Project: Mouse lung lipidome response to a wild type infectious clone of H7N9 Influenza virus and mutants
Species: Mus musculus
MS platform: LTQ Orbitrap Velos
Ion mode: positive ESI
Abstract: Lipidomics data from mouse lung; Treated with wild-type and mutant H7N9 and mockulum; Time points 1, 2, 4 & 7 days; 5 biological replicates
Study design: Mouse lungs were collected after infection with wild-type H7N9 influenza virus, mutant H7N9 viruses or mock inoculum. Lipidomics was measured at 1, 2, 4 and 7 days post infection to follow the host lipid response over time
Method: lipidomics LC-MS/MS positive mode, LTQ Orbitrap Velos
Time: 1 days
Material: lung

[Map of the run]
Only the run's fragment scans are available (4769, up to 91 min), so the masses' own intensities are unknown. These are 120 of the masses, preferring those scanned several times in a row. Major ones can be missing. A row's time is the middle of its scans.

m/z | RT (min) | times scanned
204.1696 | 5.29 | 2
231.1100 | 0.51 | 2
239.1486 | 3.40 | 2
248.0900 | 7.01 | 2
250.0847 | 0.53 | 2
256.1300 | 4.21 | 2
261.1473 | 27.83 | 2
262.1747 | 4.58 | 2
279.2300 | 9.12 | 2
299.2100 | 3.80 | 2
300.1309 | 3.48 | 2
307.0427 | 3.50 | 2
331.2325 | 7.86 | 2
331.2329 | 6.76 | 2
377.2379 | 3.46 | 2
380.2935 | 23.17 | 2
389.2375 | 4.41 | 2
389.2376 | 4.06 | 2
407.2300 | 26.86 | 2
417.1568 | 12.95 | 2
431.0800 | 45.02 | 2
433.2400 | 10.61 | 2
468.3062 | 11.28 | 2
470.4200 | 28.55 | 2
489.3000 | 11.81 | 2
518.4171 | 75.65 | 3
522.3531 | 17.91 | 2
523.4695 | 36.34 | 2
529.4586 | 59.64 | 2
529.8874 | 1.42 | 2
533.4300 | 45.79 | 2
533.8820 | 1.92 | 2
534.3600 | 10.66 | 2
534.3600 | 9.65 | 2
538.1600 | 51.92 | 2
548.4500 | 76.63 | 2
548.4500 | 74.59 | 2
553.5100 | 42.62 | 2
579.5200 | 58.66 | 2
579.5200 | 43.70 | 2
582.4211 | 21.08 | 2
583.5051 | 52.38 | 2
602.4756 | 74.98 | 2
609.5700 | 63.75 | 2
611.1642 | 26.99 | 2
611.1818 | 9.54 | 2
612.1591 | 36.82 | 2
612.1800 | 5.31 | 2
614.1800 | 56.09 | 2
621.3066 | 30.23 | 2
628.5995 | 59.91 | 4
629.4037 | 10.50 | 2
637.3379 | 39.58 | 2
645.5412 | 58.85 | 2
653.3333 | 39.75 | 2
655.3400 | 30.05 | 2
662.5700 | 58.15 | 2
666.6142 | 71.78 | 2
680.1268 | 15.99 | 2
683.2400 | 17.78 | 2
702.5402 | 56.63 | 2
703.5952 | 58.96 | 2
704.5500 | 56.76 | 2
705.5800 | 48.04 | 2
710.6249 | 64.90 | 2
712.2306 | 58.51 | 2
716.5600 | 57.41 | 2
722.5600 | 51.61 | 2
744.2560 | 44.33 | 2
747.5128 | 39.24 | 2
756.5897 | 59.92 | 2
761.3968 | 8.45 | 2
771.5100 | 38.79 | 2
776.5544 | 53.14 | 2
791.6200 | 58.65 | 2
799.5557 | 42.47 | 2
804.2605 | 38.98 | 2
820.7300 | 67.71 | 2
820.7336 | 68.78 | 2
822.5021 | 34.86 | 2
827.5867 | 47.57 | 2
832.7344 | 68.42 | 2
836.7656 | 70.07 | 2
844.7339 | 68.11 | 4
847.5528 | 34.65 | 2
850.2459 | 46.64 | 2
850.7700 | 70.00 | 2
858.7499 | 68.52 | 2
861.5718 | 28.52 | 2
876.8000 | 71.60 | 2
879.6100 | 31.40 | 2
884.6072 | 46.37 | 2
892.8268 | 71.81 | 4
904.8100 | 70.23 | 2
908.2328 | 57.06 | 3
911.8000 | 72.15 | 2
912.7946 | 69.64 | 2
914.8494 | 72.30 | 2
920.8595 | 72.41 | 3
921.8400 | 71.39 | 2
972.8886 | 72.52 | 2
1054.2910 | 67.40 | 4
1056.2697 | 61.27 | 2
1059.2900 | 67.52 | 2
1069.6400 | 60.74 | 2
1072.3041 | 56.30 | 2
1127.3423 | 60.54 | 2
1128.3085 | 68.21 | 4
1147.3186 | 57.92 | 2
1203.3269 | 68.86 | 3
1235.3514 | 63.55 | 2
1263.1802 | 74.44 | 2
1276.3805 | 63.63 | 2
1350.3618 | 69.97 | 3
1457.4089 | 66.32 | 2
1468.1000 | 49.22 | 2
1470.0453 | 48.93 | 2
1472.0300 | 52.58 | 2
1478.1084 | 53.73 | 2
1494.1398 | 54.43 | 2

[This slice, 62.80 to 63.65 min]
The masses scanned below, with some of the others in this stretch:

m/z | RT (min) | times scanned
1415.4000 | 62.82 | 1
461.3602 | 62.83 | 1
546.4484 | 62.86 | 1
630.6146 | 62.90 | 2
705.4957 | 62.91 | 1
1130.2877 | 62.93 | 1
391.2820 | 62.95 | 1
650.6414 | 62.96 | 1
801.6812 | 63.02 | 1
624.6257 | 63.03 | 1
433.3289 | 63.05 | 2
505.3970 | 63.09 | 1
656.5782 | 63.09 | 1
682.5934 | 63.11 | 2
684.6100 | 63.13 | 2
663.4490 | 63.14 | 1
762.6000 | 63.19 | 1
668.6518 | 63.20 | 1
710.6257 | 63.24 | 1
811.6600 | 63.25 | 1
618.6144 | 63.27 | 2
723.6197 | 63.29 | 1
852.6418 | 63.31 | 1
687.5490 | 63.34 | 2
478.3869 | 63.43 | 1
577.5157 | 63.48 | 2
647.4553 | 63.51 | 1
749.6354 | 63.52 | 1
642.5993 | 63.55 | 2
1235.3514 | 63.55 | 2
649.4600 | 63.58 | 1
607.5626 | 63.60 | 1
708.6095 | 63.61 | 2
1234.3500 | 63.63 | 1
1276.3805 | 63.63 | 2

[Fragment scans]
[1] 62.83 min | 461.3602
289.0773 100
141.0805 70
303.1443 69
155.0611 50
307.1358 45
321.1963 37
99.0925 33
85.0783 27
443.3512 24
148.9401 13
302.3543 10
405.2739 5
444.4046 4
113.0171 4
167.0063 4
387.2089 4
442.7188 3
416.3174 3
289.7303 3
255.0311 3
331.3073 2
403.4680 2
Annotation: Composition C29H49O4+; not identified further. A better scan would help confirm this. Much of the strong signal is not assigned to this ion.

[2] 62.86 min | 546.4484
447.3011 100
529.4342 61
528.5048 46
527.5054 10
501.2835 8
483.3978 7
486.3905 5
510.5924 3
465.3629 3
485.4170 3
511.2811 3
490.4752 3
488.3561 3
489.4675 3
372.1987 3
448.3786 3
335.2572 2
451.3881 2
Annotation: Ion formula probably C34H60NO4+. A better scan would help confirm this. Much of the strong signal is not assigned to this ion.

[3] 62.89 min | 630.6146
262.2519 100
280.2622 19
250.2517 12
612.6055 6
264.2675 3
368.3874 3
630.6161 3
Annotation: Tentatively the lipid Cer 42:2;O2 (C42H81NO3, [M+H-H2O]+).
Fragment ions: 250.2517 = C17H32N+; 262.2519 = C18H32N+; 280.2622 = C18H34NO+; 612.6055 = C42H78NO+; 630.6161 = precursor

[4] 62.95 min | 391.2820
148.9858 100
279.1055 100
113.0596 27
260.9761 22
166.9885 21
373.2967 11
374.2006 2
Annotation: Ion formula probably C24H39O4+. Much of the strong signal is not assigned to this ion.

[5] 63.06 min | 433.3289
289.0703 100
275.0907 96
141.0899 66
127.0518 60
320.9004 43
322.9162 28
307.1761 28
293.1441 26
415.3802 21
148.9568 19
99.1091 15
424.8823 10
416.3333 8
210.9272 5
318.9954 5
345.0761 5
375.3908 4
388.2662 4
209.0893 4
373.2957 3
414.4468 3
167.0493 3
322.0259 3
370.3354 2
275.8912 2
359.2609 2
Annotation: Ion formula probably C27H45O4+. Much of the strong signal is not assigned to this ion.

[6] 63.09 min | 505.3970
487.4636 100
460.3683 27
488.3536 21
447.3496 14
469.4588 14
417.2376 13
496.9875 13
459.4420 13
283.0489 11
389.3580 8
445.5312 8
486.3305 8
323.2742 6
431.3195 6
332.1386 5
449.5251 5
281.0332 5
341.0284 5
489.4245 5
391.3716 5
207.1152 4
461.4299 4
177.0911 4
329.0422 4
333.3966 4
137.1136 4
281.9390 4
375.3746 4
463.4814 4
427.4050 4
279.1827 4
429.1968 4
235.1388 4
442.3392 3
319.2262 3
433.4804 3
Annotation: Likely siloxane background ion. A better scan would help confirm this.

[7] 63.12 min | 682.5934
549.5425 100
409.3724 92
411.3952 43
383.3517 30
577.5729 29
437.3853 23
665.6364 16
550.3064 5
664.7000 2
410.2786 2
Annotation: Composition C41H80NO6+; not identified further. A better scan would help confirm this.

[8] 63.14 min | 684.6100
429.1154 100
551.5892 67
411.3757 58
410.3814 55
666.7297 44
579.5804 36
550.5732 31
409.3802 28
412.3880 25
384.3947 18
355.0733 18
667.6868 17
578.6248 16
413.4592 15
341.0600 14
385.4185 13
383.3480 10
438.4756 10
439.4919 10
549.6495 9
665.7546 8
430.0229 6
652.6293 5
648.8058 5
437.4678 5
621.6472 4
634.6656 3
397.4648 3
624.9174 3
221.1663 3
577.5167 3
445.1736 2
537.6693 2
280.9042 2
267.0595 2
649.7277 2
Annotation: Ion formula probably C41H82NO6+.

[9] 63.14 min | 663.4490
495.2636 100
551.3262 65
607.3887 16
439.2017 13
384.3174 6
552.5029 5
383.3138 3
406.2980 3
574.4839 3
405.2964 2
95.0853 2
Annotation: [M+H]+ of C42H63O4P, probably Tris(2,4-di-tert-butylphenyl)phosphate, CC(C)(C)c1ccc(OP(=O)(Oc2ccc(C(C)(C)C)cc2C(C)(C)C)Oc2ccc(C(C)(C)C)cc2C(C)(C)C)c(C(C)(C)C)c1. Likely class: Organic phosphoric acids and derivatives.
Structure candidates for C42H63O4P [M+H]+, most likely first: Tris(2,4-di-tert-butylphenyl)phosphate, CC(C)(C)c1ccc(OP(=O)(Oc2ccc(C(C)(C)C)cc2C(C)(C)C)Oc2ccc(C(C)(C)C)cc2C(C)(C)C)c(C(C)(C)C)c1, p=79%; tris(3,5-ditert-butylphenyl) phosphate, CC(C)(C)c1cc(OP(=O)(Oc2cc(C(C)(C)C)cc(C(C)(C)C)c2)Oc2cc(C(C)(C)C)cc(C(C)(C)C)c2)cc(C(C)(C)C)c1, p=4%; not listed, p=17%
Fragment ions: 439.2017 = C26H32O4P+; 495.2636 = C30H40O4P+; 551.3262 = C34H48O4P+; 607.3887 = C38H56O4P+

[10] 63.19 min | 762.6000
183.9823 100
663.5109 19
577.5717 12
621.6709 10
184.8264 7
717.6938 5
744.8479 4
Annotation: Ion formula probably C42H85NO8P+. A better scan would help confirm this. Much of the strong signal is not assigned to this ion.

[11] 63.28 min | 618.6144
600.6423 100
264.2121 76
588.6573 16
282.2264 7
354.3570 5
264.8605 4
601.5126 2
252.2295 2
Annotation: Composition C41H80NO2+; not identified further. A better scan would help confirm this. Much of the strong signal is not assigned to this ion.

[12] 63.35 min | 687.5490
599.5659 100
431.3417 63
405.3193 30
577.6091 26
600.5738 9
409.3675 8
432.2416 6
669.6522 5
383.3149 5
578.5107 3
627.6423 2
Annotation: Composition C41H76NaO6+; not identified further. A better scan would help confirm this.

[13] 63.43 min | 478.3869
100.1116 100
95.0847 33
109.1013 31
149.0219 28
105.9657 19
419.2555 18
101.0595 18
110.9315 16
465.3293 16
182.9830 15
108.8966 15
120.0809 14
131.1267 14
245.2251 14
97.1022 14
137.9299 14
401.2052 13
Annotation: Ion formula probably C29H52NO4+.
Fragment ions: 95.0847 = C7H11+; 100.1116 = C6H14N+; 101.0595 = C5H9O2+; 109.1013 = C8H13+; 120.0809 = C8H10N+; 149.0219 = C8H5O3+; 245.2251 = C18H29+

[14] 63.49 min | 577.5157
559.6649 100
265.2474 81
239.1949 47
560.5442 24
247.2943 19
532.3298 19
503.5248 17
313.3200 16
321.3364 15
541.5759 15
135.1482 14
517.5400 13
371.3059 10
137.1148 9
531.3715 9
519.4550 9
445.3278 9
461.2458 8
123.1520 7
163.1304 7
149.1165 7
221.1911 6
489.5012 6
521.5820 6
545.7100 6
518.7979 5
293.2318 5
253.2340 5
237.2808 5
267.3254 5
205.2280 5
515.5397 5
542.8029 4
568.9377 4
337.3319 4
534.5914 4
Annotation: Composition C37H69O4+; not identified further. A better scan would help confirm this. Much of the strong signal is not assigned to this ion.

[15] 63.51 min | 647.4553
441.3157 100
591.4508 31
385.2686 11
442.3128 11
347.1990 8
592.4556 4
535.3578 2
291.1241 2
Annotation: Composition C42H64O3P+; not identified further. A better scan would help confirm this.

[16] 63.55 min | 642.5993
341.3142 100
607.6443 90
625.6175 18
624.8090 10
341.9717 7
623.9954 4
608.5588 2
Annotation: Composition C39H80NO5+; not identified further. A better scan would help confirm this. Much of the strong signal is not assigned to this ion.

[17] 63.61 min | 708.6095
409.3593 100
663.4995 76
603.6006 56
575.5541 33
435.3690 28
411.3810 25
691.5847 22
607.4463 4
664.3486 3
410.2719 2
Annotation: Composition C43H82NO6+; not identified further. A better scan would help confirm this. Much of the strong signal is not assigned to this ion.

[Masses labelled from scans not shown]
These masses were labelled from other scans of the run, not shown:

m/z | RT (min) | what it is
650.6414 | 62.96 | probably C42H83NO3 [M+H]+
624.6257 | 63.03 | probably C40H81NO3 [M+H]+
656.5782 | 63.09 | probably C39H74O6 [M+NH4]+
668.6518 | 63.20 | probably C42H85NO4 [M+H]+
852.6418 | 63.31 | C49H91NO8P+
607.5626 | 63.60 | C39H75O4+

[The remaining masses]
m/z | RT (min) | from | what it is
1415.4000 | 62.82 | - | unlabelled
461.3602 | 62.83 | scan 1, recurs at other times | probably C29H49O4+ (the spectrum may be mixed) (perhaps background, or a peak's tail)
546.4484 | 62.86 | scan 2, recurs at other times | tentatively C34H60NO4+ (the spectrum may be mixed) (perhaps background, or a peak's tail)
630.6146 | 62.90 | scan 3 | tentatively Cer 42:2;O2, C42H81NO3 [M+H-H2O]+
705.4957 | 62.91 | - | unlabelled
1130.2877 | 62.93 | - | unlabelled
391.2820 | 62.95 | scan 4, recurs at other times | tentatively C24H39O4+ (the spectrum may be mixed) (perhaps background, or a peak's tail)
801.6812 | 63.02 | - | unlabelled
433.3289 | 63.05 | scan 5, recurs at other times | tentatively C27H45O4+ (the spectrum may be mixed) (perhaps background, or a peak's tail)
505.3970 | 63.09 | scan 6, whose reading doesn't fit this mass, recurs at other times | unlabelled (perhaps background, or a peak's tail)
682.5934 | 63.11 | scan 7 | probably C41H80NO6+
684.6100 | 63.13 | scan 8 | tentatively C41H82NO6+
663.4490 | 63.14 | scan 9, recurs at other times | likely Tris(2,4-di-tert-butylphenyl)phosphate, C42H63O4P [M+H]+, usually a lab contaminant (perhaps background, or a peak's tail)
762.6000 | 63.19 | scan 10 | tentatively C42H85NO8P+ (the spectrum may be mixed)
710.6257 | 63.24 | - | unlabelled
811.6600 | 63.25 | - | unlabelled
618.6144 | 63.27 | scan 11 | probably C41H80NO2+ (the spectrum may be mixed)
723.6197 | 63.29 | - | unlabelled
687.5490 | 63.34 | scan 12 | probably C41H76NaO6+
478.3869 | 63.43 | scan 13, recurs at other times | tentatively C29H52NO4+ (perhaps background, or a peak's tail)
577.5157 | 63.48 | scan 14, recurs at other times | probably C37H69O4+ (the spectrum may be mixed) (perhaps background, or a peak's tail)
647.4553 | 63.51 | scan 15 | probably C42H64O3P+
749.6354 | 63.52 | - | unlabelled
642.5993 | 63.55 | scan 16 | probably C39H80NO5+ (the spectrum may be mixed)
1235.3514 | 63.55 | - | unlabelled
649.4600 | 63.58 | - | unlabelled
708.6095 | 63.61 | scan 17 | probably C43H82NO6+ (the spectrum may be mixed)
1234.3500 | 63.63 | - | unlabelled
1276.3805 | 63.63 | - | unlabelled